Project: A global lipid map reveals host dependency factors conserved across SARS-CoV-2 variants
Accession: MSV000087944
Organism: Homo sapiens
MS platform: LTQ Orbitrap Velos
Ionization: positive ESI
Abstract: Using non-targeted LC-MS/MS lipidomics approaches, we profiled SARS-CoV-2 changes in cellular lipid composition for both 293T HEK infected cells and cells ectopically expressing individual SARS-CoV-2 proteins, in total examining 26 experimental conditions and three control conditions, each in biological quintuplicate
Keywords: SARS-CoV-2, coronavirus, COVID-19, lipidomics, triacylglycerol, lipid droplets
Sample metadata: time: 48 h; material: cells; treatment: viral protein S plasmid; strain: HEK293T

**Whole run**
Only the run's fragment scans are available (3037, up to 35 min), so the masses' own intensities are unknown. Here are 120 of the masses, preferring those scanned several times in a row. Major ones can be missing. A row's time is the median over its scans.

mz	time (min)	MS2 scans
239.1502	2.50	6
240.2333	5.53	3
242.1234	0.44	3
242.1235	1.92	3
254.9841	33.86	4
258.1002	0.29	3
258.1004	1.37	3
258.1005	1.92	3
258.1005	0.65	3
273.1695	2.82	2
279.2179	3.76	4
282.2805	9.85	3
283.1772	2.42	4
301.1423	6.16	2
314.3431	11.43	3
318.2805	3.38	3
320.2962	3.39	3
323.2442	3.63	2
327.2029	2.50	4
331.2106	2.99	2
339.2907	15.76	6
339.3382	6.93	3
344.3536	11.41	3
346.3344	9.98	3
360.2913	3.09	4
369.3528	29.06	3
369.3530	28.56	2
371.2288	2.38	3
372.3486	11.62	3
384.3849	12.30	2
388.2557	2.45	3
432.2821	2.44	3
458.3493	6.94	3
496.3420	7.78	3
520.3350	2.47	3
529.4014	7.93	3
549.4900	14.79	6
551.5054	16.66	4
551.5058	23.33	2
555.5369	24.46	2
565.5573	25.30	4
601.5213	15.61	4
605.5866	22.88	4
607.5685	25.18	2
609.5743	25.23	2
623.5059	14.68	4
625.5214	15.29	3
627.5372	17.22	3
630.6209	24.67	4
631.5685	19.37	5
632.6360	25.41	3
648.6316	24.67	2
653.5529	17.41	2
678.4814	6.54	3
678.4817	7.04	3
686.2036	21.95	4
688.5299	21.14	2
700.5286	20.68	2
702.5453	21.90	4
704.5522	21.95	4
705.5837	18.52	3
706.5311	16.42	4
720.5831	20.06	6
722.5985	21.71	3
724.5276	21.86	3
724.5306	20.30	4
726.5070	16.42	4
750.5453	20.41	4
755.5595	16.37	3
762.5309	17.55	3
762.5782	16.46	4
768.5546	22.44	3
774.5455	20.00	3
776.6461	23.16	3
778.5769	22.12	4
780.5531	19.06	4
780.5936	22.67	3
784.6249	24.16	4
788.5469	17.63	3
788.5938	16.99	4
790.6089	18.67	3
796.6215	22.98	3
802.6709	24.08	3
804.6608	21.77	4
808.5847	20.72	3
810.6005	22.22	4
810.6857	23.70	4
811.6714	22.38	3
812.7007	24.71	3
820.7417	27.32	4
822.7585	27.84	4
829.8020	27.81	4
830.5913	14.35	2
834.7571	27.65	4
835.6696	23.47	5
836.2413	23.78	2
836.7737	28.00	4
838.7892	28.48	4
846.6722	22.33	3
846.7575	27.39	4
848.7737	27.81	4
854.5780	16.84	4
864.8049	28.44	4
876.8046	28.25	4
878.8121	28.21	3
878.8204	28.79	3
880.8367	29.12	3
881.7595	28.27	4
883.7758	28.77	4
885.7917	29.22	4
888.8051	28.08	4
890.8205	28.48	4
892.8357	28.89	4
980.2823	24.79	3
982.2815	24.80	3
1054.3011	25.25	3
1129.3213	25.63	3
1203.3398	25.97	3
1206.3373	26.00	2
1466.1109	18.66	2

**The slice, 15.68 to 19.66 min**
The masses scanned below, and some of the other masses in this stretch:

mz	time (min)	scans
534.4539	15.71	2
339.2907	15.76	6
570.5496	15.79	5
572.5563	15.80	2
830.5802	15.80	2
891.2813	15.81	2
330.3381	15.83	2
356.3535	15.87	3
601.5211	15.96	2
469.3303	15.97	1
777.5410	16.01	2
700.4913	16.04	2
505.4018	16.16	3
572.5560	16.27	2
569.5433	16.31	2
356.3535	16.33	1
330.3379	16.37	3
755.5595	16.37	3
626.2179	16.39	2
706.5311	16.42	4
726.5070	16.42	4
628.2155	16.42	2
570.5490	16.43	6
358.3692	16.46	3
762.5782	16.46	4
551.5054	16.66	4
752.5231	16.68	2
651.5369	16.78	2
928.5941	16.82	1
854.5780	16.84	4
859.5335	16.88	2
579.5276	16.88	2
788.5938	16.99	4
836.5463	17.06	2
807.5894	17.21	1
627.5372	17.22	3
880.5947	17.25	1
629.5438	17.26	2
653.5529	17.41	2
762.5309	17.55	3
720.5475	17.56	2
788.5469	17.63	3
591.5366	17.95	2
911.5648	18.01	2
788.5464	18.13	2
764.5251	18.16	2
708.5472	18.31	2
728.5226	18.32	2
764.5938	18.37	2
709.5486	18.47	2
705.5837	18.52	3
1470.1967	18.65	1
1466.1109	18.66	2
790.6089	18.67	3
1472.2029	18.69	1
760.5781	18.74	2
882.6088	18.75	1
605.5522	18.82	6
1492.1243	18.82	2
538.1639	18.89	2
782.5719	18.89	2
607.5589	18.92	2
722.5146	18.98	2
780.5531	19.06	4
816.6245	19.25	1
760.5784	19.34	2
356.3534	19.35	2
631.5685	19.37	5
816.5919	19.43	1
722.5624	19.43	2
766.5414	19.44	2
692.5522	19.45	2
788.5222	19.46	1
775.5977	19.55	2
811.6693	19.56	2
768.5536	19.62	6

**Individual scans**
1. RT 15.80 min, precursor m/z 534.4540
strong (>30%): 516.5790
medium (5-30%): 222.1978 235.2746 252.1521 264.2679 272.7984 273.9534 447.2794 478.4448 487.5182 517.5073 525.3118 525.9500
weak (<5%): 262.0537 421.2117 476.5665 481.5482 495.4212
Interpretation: Tentative composition C33H60NO4+. A better scan would help confirm this. Some main peaks are unassigned, so the spectrum may be mixed.

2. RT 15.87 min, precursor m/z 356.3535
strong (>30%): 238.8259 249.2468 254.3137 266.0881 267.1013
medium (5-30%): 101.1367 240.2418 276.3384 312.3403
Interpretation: The ion is C22H46NO2+. Some main peaks are unassigned, so the spectrum may be mixed.

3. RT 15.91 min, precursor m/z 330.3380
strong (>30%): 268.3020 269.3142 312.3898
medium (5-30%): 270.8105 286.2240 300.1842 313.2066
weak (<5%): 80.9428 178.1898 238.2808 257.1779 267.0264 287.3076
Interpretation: The ion is C20H44NO2+. Some main peaks are unassigned, so the spectrum may be mixed.

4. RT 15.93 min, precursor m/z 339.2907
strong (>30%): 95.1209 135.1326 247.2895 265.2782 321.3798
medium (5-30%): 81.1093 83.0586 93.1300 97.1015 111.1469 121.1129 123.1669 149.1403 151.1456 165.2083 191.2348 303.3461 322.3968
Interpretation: Tentative composition C21H39O3+. A better scan would help confirm this. Some main peaks are unassigned, so the spectrum may be mixed.

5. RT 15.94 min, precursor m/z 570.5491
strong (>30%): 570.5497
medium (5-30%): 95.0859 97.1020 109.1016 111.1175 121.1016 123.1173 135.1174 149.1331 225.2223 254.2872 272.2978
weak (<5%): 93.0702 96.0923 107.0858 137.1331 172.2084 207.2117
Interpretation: By mass alone: 149.1331 C11H17+, 137.1331 C10H17+, 135.1174 C10H15+, 123.1173 C9H15+, 121.1016 C9H13+, 111.1175 C8H15+, 109.1016 C8H13+, 107.0858 C8H11+, 97.1020 C7H13+, 95.0859 C7H11+, 93.0702 C7H9+. No formula scored well. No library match.

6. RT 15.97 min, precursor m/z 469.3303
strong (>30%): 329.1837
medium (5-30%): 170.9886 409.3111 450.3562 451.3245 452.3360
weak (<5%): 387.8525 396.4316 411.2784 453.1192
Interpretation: Tentative composition C28H46NaO4+. This ion alone may not settle the call. Some main peaks are unassigned, so the spectrum may be mixed.

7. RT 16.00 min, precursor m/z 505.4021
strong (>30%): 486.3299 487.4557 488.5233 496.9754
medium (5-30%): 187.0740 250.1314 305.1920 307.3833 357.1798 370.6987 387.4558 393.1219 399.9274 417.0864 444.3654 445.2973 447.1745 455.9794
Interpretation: Tentative composition C30H53N2O4+. A better scan would help confirm this. Some main peaks are unassigned, so the spectrum may be mixed.

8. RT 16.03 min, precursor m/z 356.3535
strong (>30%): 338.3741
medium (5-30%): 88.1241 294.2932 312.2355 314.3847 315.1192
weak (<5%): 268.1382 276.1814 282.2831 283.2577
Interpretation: Tentative composition C22H46NO2+. Some main peaks are unassigned, so the spectrum may be mixed.

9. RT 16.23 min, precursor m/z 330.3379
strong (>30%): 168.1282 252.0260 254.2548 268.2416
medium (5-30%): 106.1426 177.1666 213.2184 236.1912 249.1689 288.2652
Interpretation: Tentative composition C20H44NO2+. Some main peaks are unassigned, so the spectrum may be mixed.

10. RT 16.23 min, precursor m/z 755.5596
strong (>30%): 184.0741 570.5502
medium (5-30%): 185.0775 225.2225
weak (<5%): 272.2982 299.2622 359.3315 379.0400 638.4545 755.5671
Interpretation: Ranked ion formulas (unconfirmed): C45H75N2O7+, score 0.19. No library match.

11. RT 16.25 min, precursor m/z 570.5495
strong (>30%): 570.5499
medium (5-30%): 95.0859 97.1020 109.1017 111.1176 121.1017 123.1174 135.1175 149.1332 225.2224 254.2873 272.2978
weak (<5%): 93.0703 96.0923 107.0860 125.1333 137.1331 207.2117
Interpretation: By mass alone: 149.1332 C11H17+, 137.1331 C10H17+, 135.1175 C10H15+, 125.1333 C9H17+, 123.1174 C9H15+, 121.1017 C9H13+, 111.1176 C8H15+, 109.1017 C8H13+, 107.0860 C8H11+, 97.1020 C7H13+, 95.0859 C7H11+, 93.0703 C7H9+. No formula scored well. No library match.

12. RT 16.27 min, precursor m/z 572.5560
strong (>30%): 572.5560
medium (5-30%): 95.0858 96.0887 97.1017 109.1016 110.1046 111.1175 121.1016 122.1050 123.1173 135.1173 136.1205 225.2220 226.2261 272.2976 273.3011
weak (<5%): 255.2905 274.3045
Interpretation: By mass alone: 135.1173 C10H15+, 123.1173 C9H15+, 121.1016 C9H13+, 111.1175 C8H15+, 109.1016 C8H13+, 97.1017 C7H13+, 95.0858 C7H11+. No formula scored well. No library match.

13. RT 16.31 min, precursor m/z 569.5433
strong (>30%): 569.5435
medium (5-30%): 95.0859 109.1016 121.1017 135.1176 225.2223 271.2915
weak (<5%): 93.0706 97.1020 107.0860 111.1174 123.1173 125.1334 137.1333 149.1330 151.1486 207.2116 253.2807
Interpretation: By mass alone: 151.1486 C11H19+, 149.1330 C11H17+, 137.1333 C10H17+, 135.1176 C10H15+, 125.1334 C9H17+, 123.1173 C9H15+, 121.1017 C9H13+, 111.1174 C8H15+, 109.1016 C8H13+, 107.0860 C8H11+, 97.1020 C7H13+, 95.0859 C7H11+, 93.0706 C7H9+. No formula scored well. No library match.

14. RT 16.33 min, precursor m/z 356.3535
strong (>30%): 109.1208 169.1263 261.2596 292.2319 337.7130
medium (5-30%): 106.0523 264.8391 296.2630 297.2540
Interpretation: The ion is C22H46NO2+. Some main peaks are unassigned, so the spectrum may be mixed.

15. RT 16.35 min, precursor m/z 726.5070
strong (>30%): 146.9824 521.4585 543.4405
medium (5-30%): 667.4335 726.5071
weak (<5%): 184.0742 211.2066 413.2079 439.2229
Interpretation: C38H74NNaO8P+; most likely C38H74NO8P as [M+Na]+. No structure assigned. (p = 0.87). Likely class: Glycerophospholipids.
Assigned peaks:
- 146.9824 C2H5NaO4P+
- 521.4585 C33H61O4+
- 543.4405 C33H60NaO4+
- 667.4335 C35H65NaO8P+ (loss of C3H9N)
- 726.5071 precursor

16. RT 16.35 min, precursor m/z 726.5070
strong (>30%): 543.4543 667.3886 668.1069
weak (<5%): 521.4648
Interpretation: Tentative composition C38H74NNaO8P+. A better scan would help confirm this. Some main peaks are unassigned, so the spectrum may be mixed.

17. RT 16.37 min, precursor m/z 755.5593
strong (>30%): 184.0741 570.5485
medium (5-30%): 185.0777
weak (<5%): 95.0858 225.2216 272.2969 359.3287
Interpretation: Ranked ion formulas (unconfirmed): C45H75N2O7+, score 0.14. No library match.

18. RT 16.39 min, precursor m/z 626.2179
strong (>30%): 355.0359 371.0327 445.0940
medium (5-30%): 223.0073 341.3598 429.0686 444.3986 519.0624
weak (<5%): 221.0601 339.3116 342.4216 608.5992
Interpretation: Likely siloxane background ion. A better scan would help confirm this. (p = 0.93)

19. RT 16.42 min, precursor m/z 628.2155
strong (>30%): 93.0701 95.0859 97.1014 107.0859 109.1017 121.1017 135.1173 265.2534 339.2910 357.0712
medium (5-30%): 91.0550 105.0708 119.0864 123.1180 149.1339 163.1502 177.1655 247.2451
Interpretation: By mass alone: 135.1173 C10H15+, 121.1017 C9H13+, 119.0864 C9H11+, 109.1017 C8H13+, 107.0859 C8H11+, 105.0708 C8H9+, 97.1014 C7H13+, 95.0859 C7H11+, 93.0701 C7H9+, 91.0550 C7H7+. Often a marker: 91.0550 (benzyl or tropylium); isomers are possible. No formula scored well. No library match.

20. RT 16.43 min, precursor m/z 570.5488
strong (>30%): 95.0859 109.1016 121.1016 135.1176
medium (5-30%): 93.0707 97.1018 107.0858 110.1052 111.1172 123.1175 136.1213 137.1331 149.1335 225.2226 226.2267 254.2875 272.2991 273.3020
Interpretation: Tentative composition C35H72NO4+. A better scan would help confirm this. (p = 0.66).
Assigned peaks:
- 93.0707 C7H9+
- 95.0859 C7H11+
- 97.1018 C7H13+
- 107.0858 C8H11+
- 109.1016 C8H13+
- 111.1172 C8H15+
- 121.1016 C9H13+
- 123.1175 C9H15+
- 135.1176 C10H15+
- 137.1331 C10H17+
- 149.1335 C11H17+
- 225.2226 C15H29O+

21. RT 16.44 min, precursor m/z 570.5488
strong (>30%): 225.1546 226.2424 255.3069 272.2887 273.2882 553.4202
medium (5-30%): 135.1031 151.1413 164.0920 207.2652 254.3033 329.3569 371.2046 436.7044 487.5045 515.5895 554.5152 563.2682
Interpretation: Tentative composition C35H72NO4+. A better scan would help confirm this. Some main peaks are unassigned, so the spectrum may be mixed.

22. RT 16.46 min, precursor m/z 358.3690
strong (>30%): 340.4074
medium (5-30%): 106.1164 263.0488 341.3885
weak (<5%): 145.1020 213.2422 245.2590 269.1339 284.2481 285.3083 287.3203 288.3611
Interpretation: The ion is C22H48NO2+. A better scan would help confirm this.

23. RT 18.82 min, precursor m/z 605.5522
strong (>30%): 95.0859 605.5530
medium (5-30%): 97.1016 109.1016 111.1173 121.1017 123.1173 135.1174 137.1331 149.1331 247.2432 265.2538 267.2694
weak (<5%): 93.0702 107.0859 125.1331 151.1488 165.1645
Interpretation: C39H73O4+; most likely C39H74O5 as [M+H-H2O]+. No structure assigned. (p = 0.95). Likely class: Glycerolipids.
Assigned peaks:
- 93.0702 C7H9+
- 95.0859 C7H11+
- 97.1016 C7H13+
- 107.0859 C8H11+
- 109.1016 C8H13+
- 111.1173 C8H15+
- 121.1017 C9H13+
- 123.1173 C9H15+
- 125.1331 C9H17+
- 135.1174 C10H15+
- 137.1331 C10H17+
- 149.1331 C11H17+
- 151.1488 C11H19+
- 165.1645 C12H21+
- 247.2432 C18H31+
- 265.2538 C18H33O+
- 267.2694 C18H35O+
- 605.5530 precursor

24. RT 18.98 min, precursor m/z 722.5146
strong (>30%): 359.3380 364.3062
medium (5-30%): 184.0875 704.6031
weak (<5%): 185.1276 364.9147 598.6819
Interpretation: Tentative composition C41H73NO7P+. A better scan would help confirm this.

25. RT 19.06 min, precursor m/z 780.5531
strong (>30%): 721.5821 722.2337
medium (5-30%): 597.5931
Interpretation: Tentative composition C42H80NNaO8P+. A better scan would help confirm this.

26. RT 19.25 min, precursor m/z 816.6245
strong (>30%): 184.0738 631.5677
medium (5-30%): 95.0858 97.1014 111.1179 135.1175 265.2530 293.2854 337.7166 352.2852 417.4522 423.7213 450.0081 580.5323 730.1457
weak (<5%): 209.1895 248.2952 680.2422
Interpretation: By mass alone: 135.1175 C10H15+, 97.1014 C7H13+, 95.0858 C7H11+. No formula scored well. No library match.

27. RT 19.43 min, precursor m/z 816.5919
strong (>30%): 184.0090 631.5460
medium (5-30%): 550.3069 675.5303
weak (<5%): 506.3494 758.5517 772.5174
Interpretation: Tentative composition C48H83NO7P+. A better scan would help confirm this. (p = 0.72).
Assigned peaks:
- 550.3069 C30H47O7P+•
- 758.5517 C45H77NO6P+ (loss of C3H6O)

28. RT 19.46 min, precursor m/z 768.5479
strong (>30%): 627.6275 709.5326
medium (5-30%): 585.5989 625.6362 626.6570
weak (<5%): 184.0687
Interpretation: The ion is C43H77NO8P+. The selected precursor is its M+2 isotope peak.

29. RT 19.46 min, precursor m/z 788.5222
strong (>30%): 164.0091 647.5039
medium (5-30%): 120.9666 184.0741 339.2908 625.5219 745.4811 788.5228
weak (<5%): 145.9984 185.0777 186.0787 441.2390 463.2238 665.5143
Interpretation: Tentative composition C43H76NNaO8P+. (p = 0.84). Likely class: Glycerophospholipids.
Assigned peaks:
- 164.0091 C2H8NNaO4P+
- 339.2908 C21H39O3+
- 463.2238 C23H37NaO6P+
- 625.5219 C41H69O4+
- 745.4811 C41H71NaO8P+ (loss of C2H5N)
- 788.5228 precursor

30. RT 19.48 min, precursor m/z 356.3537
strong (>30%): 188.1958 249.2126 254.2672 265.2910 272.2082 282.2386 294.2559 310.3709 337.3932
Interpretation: The ion is C22H46NO2+. Some main peaks are unassigned, so the spectrum may be mixed.

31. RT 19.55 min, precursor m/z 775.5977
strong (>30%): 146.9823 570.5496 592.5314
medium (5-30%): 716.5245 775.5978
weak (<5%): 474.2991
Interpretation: Tentative composition C42H84N2O8P+. A better scan would help confirm this. (p = 0.81).
Assigned peaks:
- 474.2991 C24H45NO6P+
- 570.5496 C35H72NO4+
- 592.5314 C37H70NO4+
- 716.5245 C39H75NO8P+ (loss of C3H9N)
- 775.5978 precursor

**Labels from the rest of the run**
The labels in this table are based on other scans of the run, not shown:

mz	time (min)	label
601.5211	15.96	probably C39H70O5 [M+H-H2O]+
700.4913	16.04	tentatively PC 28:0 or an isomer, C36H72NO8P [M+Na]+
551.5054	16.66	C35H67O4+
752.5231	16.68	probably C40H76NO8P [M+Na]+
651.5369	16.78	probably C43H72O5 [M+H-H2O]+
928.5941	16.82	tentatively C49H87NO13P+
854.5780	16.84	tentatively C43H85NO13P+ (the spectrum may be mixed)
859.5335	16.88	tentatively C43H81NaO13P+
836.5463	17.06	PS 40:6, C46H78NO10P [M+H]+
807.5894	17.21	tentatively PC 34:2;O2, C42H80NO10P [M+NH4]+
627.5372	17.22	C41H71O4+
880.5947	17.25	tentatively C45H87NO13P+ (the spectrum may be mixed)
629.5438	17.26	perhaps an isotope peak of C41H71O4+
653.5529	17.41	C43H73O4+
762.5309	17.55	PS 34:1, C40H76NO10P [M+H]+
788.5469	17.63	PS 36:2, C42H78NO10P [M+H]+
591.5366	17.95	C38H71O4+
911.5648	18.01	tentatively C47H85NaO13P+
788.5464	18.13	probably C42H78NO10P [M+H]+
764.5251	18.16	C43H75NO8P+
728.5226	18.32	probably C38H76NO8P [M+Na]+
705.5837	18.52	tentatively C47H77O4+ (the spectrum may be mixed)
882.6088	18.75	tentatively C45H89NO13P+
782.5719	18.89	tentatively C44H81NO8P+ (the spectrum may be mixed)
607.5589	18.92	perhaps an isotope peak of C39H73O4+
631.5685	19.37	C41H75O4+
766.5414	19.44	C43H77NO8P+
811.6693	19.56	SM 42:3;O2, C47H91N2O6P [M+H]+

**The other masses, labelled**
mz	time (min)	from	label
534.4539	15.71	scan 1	tentatively C33H60NO4+ (the spectrum may be mixed)
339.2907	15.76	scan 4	tentatively C21H39O3+ (the spectrum may be mixed)
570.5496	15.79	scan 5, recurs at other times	unassigned (perhaps background, or a peak's tail)
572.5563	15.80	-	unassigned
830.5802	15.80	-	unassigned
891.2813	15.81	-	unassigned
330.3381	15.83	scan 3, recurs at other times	probably C20H44NO2+ (the spectrum may be mixed) (perhaps background, or a peak's tail)
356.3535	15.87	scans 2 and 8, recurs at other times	probably C22H46NO2+ (the spectrum may be mixed) (perhaps background, or a peak's tail)
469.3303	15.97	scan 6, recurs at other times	tentatively C28H46NaO4+ (the spectrum may be mixed) (perhaps background, or a peak's tail)
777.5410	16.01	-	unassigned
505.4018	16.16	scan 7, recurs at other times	tentatively C30H53N2O4+ (the spectrum may be mixed) (perhaps background, or a peak's tail)
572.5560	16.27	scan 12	unassigned
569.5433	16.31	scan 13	unassigned
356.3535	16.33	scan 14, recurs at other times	probably C22H46NO2+ (the spectrum may be mixed) (perhaps background, or a peak's tail)
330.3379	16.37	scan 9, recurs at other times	tentatively C20H44NO2+ (the spectrum may be mixed) (perhaps background, or a peak's tail)
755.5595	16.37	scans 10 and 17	unassigned
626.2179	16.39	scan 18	probably a siloxane background ion
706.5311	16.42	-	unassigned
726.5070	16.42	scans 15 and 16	probably C38H74NO8P [M+Na]+
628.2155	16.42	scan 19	unassigned
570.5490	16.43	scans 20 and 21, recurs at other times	tentatively C35H72NO4+ (perhaps background, or a peak's tail)
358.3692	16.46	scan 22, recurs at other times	probably C22H48NO2+ (perhaps background, or a peak's tail)
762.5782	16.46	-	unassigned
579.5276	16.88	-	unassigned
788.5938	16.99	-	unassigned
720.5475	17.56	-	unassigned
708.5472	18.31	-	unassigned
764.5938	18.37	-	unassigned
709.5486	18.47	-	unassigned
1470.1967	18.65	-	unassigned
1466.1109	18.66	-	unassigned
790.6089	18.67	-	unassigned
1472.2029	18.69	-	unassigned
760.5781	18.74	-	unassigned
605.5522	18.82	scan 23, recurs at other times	probably C39H74O5 [M+H-H2O]+ (perhaps background, or a peak's tail)
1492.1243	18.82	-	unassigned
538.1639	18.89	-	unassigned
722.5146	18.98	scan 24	tentatively C41H73NO7P+
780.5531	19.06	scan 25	tentatively C42H80NNaO8P+
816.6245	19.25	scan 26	unassigned
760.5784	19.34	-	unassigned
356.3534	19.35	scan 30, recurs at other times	probably C22H46NO2+ (the spectrum may be mixed) (perhaps background, or a peak's tail)
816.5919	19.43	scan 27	tentatively C48H83NO7P+
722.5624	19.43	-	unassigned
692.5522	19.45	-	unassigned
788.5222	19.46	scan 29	tentatively C43H76NNaO8P+
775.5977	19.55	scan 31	tentatively C42H84N2O8P+
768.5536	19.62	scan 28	perhaps an isotope peak of C43H77NO8P+